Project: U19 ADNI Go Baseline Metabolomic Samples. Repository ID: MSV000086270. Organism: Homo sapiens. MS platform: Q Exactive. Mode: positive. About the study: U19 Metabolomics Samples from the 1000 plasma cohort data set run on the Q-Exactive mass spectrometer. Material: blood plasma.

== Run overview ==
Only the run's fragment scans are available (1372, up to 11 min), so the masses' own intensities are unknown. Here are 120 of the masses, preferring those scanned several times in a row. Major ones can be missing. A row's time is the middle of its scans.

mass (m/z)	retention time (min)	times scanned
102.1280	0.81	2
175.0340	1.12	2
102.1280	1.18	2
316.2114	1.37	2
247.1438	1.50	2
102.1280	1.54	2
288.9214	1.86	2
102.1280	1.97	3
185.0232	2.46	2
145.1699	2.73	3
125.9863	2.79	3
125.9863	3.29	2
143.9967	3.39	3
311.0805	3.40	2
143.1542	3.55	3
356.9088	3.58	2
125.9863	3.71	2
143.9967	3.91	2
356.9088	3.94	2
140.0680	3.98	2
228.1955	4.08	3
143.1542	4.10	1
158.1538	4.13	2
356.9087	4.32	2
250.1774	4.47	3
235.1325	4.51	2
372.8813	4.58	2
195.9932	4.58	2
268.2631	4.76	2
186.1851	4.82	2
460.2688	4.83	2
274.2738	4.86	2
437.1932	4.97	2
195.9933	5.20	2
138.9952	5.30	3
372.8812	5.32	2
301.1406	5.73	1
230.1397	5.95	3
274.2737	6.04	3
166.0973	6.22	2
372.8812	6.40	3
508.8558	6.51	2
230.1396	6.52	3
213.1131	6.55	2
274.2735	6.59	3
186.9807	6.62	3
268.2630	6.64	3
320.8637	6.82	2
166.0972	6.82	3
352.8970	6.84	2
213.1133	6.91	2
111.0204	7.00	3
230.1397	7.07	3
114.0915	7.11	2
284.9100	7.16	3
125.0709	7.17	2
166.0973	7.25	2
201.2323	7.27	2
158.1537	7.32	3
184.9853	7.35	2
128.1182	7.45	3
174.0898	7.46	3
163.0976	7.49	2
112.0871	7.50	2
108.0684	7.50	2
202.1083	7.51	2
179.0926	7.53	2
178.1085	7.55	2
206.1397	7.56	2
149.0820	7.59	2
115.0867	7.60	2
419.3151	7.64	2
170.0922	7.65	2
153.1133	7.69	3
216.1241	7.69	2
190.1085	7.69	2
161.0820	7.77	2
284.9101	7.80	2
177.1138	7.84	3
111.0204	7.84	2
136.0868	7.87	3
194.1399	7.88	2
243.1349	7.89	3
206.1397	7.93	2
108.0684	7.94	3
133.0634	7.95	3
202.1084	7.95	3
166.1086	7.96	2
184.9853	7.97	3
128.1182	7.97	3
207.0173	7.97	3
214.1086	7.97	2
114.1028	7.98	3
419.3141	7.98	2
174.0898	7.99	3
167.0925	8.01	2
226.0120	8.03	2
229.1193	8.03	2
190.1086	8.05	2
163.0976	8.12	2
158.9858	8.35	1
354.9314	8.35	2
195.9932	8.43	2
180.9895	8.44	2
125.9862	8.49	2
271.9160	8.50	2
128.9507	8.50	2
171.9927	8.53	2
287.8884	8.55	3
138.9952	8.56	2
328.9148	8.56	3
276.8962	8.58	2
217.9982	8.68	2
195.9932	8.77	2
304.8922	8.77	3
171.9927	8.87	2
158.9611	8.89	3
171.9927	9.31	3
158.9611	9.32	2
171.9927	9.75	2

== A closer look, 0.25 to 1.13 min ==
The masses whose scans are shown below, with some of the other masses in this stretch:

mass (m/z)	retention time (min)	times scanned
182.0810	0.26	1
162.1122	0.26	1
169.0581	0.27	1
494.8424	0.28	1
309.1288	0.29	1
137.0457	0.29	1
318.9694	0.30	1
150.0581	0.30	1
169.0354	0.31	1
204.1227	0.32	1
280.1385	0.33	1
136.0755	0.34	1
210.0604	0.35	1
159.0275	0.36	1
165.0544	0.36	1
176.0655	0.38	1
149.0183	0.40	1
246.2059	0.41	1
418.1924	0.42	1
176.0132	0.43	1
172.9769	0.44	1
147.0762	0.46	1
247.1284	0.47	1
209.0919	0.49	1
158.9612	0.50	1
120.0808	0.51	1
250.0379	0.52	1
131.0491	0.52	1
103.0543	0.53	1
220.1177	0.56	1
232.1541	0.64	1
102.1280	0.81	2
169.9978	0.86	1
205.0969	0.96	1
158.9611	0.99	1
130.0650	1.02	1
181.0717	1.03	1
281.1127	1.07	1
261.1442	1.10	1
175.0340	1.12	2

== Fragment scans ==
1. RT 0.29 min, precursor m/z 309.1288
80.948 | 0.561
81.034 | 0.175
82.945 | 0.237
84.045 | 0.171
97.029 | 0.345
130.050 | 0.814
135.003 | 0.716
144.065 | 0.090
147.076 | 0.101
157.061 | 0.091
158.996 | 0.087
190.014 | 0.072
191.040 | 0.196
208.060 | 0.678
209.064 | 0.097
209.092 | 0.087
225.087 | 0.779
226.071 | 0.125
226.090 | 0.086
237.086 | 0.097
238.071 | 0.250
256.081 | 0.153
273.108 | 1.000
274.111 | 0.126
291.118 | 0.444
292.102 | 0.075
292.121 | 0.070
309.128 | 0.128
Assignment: Ion C11H21N2O8+, likely [M+H]+ of C11H20N2O8; structure open. Confidence 0.94.
Fragment ions: 309.128 C11H21N2O8+ (precursor) | 292.102 C11H18NO8+ (loss of NH3) | 291.118 C11H19N2O7+ (loss of H2O) | 273.108 C11H17N2O6+ (loss of 2 H2O) | 256.081 C11H14NO6+ (loss of 2 H2O + NH3) | 238.071 C11H12NO5+ | 237.086 C11H13N2O4+ | 226.071 C10H12NO5+ | 225.087 C10H13N2O4+ | 209.092 C10H13N2O3+ | 208.060 C10H10NO4+ | 157.061 C6H9N2O3+ (loss of C5H12O5) | 147.076 C5H11N2O3+ (loss of C6H10O5) | 144.065 C6H10NO3+ (loss of C5H11NO5) | 135.003 C2H3N2O5+ (loss of C9H18O3) | 130.050 C5H8NO3+ (loss of C6H13NO5) | 97.029 C5H5O2+ | 84.045 C4H6NO+ | 81.034 C5H5O+
Ranked candidates for C11H20N2O8 [M+H]+: 0.23 NC(=O)CCC(NCC(=O)C(O)C(O)C(O)CO)C(=O)O | 0.77 other

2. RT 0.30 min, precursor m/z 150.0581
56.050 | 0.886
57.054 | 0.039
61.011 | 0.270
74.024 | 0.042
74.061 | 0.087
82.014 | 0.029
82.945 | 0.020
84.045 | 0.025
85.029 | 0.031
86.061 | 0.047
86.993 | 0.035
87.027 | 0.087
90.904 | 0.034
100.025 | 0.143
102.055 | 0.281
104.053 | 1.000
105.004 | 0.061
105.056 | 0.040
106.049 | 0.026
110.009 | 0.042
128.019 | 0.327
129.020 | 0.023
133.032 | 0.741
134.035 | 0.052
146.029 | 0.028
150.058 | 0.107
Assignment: Neutral formula C5H11NO2S ([M+H]+); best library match Methionine, SMILES C(=O)(O)C(N)CCSC.
Fragment ions: 150.058 C5H12NO2S+ (precursor) | 133.032 C5H9O2S+ (loss of NH3) | 104.053 C4H10NS+ (loss of CH2O2) | 102.055 C4H8NO2+ (loss of CH4S) | 87.027 C4H7S+ (loss of CH5NO2) | 85.029 C4H5O2+ | 84.045 C4H6NO+ | 74.061 C3H8NO+ (loss of C2H4OS) | 74.024 C2H4NO2+ (loss of C3H8S) | 61.011 C2H5S+ (loss of C3H7NO2) | 56.050 C3H6N+ (loss of C2H6O2S)

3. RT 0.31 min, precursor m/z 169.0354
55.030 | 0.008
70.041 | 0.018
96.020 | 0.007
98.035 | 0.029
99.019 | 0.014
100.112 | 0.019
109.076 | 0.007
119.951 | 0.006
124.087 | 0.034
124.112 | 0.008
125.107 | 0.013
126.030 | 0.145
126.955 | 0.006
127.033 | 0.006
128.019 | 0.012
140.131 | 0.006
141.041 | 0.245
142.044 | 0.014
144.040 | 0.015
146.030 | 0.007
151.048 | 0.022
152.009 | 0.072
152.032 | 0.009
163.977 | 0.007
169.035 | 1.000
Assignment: Uric acid, C5H4N4O3, [M+H]+, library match (level 2). SMILES c1(=O)[nH]c(=O)[nH]c2[nH]c(=O)[nH]c12.
Fragment ions: 169.035 C5H5N4O3+ (precursor) | 141.041 C4H5N4O2+ (loss of CO) | 126.030 C4H4N3O2+ (loss of HNCO) | 99.019 C3H3N2O2+ (loss of C2H2N2O) | 98.035 C3H4N3O+ (loss of C2HNO2) | 96.020 C3H2N3O+ (loss of C2H3NO2)

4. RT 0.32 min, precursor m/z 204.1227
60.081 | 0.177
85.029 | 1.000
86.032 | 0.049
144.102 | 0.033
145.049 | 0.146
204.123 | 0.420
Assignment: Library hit: Acetylcarnitine; C9H18NO4; [M]+; CC(=O)OC(CC(=O)O)C[N+](C)(C)C. Lipid shorthand: CAR 2:0. Stereochemistry is not determined.
Fragment ions: 204.123 C9H18NO4+ (precursor) | 145.049 C6H9O4+ (*CC(CC(=O)O)OC(C)=O) | 144.102 C7H14NO2+ (loss of C2H4O2) | 85.029 C4H5O2+ acylcarnitine marker | 60.081 C3H10N+ protonated trimethylamine

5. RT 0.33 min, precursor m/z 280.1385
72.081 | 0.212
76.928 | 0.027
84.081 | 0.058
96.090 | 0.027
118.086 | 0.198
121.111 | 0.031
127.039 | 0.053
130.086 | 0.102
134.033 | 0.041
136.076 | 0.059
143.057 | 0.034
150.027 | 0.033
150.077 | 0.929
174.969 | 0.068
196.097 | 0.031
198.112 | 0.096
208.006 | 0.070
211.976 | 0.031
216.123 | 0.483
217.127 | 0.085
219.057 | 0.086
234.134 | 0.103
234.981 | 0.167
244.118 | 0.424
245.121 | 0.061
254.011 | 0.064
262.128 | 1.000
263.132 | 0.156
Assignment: Ion C11H22NO7+, likely [M+H]+ of C11H21NO7; structure open. Confidence 0.94. Class: Carboxylic acids and derivatives.
Fragment ions: 262.128 C11H20NO6+ (loss of H2O) | 244.118 C11H18NO5+ (loss of 2 H2O) | 234.134 C10H20NO5+ (loss of CH2O2) | 216.123 C10H18NO4+ (loss of CH2O2 + H2O) | 198.112 C10H16NO3+ | 136.076 C8H10NO+ | 130.086 C6H12NO2+ (loss of C5H10O5) | 127.039 C6H7O3+ | 118.086 C5H12NO2+ (loss of C6H10O5) | 84.081 C5H10N+ (loss of C6H12O7) | 72.081 C4H10N+
Ranked candidates for C11H21NO7 [M+H]+: 0.12 N-(1-Deoxy-1-fructosyl)valine, CC(C)C(NCC1(O)OC(CO)C(O)C1O)C(=O)O | 0.10 N-(1-deoxy-fructopyranos-1-yl)-valine betaine, CC(C)C(NCC1(O)OCC(O)C(O)C1O)C(=O)O | 0.07 CC(C)C(NCC(=O)C(O)C(O)C(O)CO)C(=O)O | 0.71 other

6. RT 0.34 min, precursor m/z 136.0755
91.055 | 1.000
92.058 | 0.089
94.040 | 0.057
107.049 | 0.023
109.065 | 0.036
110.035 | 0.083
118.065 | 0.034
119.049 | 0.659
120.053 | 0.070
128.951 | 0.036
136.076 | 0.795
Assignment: Ion formula C8H10NO+; adduct and structure open. Confidence 1.00.
Fragment ions: 136.076 C8H10NO+ (precursor) | 119.049 C8H7O+ (loss of NH3) | 91.055 C7H7+ (loss of CH3NO)

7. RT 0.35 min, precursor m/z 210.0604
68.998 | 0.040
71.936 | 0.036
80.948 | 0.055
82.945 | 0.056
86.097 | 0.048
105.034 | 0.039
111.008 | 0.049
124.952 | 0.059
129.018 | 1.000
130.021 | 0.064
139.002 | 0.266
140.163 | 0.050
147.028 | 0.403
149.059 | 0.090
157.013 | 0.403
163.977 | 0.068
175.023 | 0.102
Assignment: Level 2: Citric acid | C6H8O7 | [M+NH4]+ | O=C(O)CC(O)(CC(=O)O)C(=O)O.
Fragment ions: 175.023 C6H7O6+ (loss of H2O + NH3) | 157.013 C6H5O5+ (loss of 2 H2O + NH3) | 147.028 C5H7O5+ (loss of CH5NO2) | 129.018 C5H5O4+ | 111.008 C5H3O3+ | 68.998 C3HO2+

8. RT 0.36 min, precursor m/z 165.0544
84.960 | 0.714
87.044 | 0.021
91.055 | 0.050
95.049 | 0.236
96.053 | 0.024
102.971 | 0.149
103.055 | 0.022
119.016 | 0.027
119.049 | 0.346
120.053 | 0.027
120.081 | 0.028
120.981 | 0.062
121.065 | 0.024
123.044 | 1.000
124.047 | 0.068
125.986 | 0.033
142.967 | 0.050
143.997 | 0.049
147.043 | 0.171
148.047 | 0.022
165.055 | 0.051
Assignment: Ion formula C9H9O3+; adduct and structure open. Confidence 1.00.
Fragment ions: 165.055 C9H9O3+ (precursor) | 123.044 C7H7O2+ (loss of C2H2O) | 119.049 C8H7O+ (loss of CH2O2) | 95.049 C6H7O+ (loss of C3H2O2) | 91.055 C7H7+ (loss of C2H2O3)

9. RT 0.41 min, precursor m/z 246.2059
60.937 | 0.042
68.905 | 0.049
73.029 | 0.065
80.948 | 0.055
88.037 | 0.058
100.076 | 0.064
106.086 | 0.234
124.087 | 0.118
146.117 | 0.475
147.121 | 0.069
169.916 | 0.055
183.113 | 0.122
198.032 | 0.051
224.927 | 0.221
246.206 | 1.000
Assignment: Ion formula C13H28NO3+; adduct and structure open. Confidence 0.99.
Fragment ions: 246.206 C13H28NO3+ (precursor) | 146.117 C7H16NO2+ (loss of C6H12O) | 106.086 C4H12NO2+ (loss of C9H16O) | 100.076 C5H10NO+ (loss of C8H18O2) | 73.029 C3H5O2+ (loss of C10H23NO)

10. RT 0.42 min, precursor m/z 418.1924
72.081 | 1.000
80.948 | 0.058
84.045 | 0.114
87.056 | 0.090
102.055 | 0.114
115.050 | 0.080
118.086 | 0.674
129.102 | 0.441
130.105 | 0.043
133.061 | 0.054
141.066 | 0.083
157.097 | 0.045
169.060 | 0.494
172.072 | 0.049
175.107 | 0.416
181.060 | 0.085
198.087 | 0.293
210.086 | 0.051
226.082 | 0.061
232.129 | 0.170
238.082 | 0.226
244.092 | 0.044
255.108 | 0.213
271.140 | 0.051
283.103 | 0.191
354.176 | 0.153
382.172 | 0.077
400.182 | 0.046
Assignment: Ion C16H28N5O8+, likely [M+H]+ of C16H27N5O8; structure open. Confidence 1.00.
Fragment ions: 400.182 C16H26N5O7+ (loss of H2O) | 382.172 C16H24N5O6+ (loss of 2 H2O) | 283.103 C11H15N4O5+ (loss of C5H13NO3) | 244.092 C9H14N3O5+ (loss of C7H14N2O3) | 238.082 C10H12N3O4+ (loss of C6H16N2O4) | 232.129 C9H18N3O4+ (loss of C7H10N2O4) | 226.082 C9H12N3O4+ (loss of C7H16N2O4) | 210.086 C9H12N3O3+ | 198.087 C8H12N3O3+ | 181.060 C8H9N2O3+ | 175.107 C7H15N2O3+ | 172.072 C6H10N3O3+ | 169.060 C7H9N2O3+ | 157.097 C7H13N2O2+ | 141.066 C6H9N2O2+ | 133.061 C4H9N2O3+ | 129.102 C6H13N2O+ | 118.086 C5H12NO2+ | 115.050 C4H7N2O2+ | 102.055 C4H8NO2+ | 87.056 C3H7N2O+ | 84.045 C4H6NO+ | 72.081 C4H10N+
Ranked candidates for C16H27N5O8 [M+H]+: 0.21 CC(C)C(NC(=O)CNC(=O)CNC(=O)CNC(=O)C(N)CCC(=O)O)C(=O)O (in silico) | 0.79 other

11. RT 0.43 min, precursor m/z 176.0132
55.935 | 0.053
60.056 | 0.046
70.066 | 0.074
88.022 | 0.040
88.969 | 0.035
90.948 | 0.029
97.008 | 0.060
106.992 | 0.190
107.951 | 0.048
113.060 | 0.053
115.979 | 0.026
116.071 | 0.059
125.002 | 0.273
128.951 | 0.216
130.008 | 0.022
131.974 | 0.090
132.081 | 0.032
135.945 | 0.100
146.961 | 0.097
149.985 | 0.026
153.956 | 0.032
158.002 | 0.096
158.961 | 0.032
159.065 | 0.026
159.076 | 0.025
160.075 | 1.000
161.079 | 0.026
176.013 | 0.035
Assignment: Likely inorganic or metal-containing ion. This scan alone may not settle the call. Confidence 0.78.

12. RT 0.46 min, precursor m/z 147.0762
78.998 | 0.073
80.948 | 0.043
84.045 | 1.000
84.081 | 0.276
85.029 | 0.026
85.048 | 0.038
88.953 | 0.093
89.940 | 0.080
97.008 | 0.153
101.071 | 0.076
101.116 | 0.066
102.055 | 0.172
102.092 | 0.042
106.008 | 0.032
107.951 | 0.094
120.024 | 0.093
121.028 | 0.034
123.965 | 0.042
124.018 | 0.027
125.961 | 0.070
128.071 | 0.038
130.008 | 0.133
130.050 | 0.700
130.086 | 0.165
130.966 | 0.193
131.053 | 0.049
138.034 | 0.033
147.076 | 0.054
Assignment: [M+H]+ of C5H10N2O3: Glutamine, NC(=O)CCC(N)C(=O)O. Confidence 0.94.
Fragment ions: 147.076 C5H11N2O3+ (precursor) | 130.050 C5H8NO3+ (loss of NH3) | 102.055 C4H8NO2+ (loss of CH3NO) | 101.071 C4H9N2O+ (loss of CH2O2) | 84.045 C4H6NO+ (loss of CH5NO2)
Ranked candidates for C5H10N2O3 [M+H]+: 0.94 Glutamine, NC(=O)CCC(N)C(=O)O | 0.06 other

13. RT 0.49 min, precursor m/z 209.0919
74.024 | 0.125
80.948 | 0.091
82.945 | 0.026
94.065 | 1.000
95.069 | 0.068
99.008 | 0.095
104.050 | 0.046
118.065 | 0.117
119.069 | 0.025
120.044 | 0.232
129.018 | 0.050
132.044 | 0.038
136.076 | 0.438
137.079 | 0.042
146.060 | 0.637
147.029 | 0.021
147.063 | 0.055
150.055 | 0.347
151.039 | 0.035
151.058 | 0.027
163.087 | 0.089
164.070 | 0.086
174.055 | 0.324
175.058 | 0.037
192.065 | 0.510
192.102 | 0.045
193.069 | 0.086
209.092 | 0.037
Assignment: [M+H]+ of Kynurenine (C10H12N2O3); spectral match. Nc1ccccc1C(=O)CC(N)C(=O)O.
Fragment ions: 209.092 C10H13N2O3+ (precursor) | 192.065 C10H10NO3+ (loss of NH3) | 174.055 C10H8NO2+ (loss of H2O + NH3) | 164.070 C9H10NO2+ (loss of CH3NO) | 163.087 C9H11N2O+ (loss of CH2O2) | 150.055 C8H8NO2+ (loss of C2H5NO) | 146.060 C9H8NO+ (loss of CH5NO2) | 136.076 C8H10NO+ (*CC(=O)c1ccccc1N) | 132.044 C8H6NO+ (loss of C2H7NO2) | 120.044 C7H6NO+ (*C(=O)c1ccccc1N) | 118.065 C8H8N+ (loss of C2H5NO3) | 104.050 C7H6N+ (loss of C3H7NO3) | 99.008 C4H3O3+ (loss of C6H10N2) | 94.065 C6H8N+ (*c1ccccc1N) | 74.024 C2H4NO2+ (loss of C8H9NO)

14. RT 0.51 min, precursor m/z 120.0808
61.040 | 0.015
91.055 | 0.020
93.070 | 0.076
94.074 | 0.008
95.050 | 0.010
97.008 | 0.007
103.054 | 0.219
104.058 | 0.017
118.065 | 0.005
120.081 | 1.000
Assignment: Ion formula C8H10N+; adduct and structure open. Confidence 1.00.
Fragment ions: 120.081 C8H10N+ (precursor) | 103.054 C8H7+ (loss of NH3) | 93.070 C7H9+ (loss of HCN) | 91.055 C7H7+ (loss of CH3N)

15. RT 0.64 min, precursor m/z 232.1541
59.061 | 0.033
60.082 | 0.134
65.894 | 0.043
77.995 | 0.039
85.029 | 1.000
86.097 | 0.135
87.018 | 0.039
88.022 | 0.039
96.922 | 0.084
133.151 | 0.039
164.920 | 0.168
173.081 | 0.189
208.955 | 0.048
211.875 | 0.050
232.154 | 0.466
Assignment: Level 3: CAR 4:0 | C11H21NO4 | [M+H]+.
Fragment ions: 232.154 C11H22NO4+ (precursor) | 173.081 C8H13O4+ (loss of C3H9N) | 86.097 C5H12N+ (loss of C6H10O4) | 85.029 C4H5O2+ (loss of C7H17NO2) | 60.082 C3H10N+ (loss of C8H12O4)

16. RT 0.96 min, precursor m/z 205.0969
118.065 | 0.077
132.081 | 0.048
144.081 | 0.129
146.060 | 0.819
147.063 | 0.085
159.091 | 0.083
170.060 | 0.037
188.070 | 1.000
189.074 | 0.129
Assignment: C11H12N2O2, seen as [M+H]+. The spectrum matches Tryptophan, NC(Cc1c[nH]c2ccccc12)C(=O)O (MSI level 2). The isomer O=C(O)CNCc1c[nH]c2ccccc12 fits about as well.
Fragment ions: 188.070 C11H10NO2+ (loss of NH3) | 170.060 C11H8NO+ (loss of H2O + NH3) | 159.091 C10H11N2+ (loss of CH2O2) | 146.060 C9H8NO+ (loss of C2H5NO) | 144.081 C10H10N+ (loss of CH3NO2) | 132.081 C9H10N+ (loss of C2H3NO2) | 118.065 C8H8N+ (loss of C3H5NO2)

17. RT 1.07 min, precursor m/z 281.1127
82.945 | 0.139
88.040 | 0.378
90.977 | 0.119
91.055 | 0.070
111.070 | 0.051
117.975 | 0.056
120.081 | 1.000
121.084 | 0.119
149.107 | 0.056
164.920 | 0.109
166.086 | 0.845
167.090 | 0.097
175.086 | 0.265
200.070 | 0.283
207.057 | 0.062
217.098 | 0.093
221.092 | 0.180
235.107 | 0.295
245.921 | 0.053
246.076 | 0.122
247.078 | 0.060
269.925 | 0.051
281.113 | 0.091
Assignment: C13H16N2O5, [M+H]+: Asp-Phe or an isomer (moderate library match). c1ccccc1CC(NC(=O)C(N)CC(=O)O)C(=O)O.
Fragment ions: 281.113 C13H17N2O5+ (precursor) | 246.076 C13H12NO4+ (loss of H2O + NH3) | 235.107 C12H15N2O3+ (loss of CH2O2) | 221.092 C11H13N2O3+ (loss of C2H4O2) | 217.098 C12H13N2O2+ (loss of CH2O2 + H2O) | 200.070 C12H10NO2+ | 175.086 C10H11N2O+ (loss of C3H6O4) | 166.086 C9H12NO2+ (loss of C4H5NO3) | 120.081 C8H10N+ (loss of C5H7NO5) | 91.055 C7H7+ (loss of C6H10N2O5) | 88.040 C3H6NO2+ (loss of C10H11NO3)

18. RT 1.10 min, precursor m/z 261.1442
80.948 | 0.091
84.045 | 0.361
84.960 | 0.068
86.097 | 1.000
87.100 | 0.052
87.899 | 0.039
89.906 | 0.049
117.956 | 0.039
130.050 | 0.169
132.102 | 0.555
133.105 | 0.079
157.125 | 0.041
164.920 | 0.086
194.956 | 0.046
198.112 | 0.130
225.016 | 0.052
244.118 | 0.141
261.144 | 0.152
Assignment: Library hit: gamma-Glutamylleucine; C11H20N2O5; [M+H]+; CC(C)CC(N=C(O)CCC(N)C(=O)O)C(=O)O. No standard was run, so an isomer is possible.
Fragment ions: 261.144 C11H21N2O5+ (precursor) | 244.118 C11H18NO5+ (loss of NH3) | 198.112 C10H16NO3+ (loss of CH5NO2) | 132.102 C6H14NO2+ (loss of C5H7NO3) | 130.050 C5H8NO3+ (loss of C6H13NO2) | 86.097 C5H12N+ (loss of C6H9NO5) | 84.045 C4H6NO+ (loss of C7H15NO4)

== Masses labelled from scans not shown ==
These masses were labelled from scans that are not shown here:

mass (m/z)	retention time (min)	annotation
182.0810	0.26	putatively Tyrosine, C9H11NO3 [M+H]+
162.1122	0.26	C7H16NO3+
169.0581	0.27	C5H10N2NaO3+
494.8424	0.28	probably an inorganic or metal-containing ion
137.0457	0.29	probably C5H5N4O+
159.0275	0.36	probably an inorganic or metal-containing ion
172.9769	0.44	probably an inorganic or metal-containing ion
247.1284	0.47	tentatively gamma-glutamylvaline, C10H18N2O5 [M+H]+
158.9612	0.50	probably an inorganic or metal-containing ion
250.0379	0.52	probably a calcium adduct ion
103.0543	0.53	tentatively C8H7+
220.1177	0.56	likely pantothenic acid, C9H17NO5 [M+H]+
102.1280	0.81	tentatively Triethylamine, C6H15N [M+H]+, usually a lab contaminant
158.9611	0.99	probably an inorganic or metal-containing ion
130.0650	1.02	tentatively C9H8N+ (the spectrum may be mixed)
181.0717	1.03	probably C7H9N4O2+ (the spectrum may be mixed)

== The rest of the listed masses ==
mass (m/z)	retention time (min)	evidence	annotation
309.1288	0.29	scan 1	probably C11H20N2O8 [M+H]+
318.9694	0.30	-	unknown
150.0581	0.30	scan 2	putatively Methionine, C5H11NO2S [M+H]+
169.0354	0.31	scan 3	putatively Uric acid, C5H4N4O3 [M+H]+
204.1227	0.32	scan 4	putatively Acetylcarnitine, C9H18NO4 [M]+
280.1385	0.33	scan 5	probably C11H21NO7 [M+H]+
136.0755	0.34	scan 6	C8H10NO+
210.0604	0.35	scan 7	putatively Citric acid, C6H8O7 [M+NH4]+
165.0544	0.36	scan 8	C9H9O3+
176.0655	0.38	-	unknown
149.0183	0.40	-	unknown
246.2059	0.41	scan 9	C13H28NO3+
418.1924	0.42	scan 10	probably C16H27N5O8 [M+H]+
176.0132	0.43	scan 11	probably an inorganic or metal-containing ion
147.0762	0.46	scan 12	Glutamine, C5H10N2O3 [M+H]+
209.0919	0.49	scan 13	putatively Kynurenine, C10H12N2O3 [M+H]+
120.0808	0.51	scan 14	C8H10N+
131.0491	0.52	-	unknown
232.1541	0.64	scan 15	CAR 4:0, C11H21NO4 [M+H]+
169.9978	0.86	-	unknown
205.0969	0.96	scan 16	putatively Tryptophan or an isomer, C11H12N2O2 [M+H]+
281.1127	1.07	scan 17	tentatively Asp-Phe or an isomer, C13H16N2O5 [M+H]+
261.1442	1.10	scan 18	putatively gamma-Glutamylleucine or an isomer, C11H20N2O5 [M+H]+
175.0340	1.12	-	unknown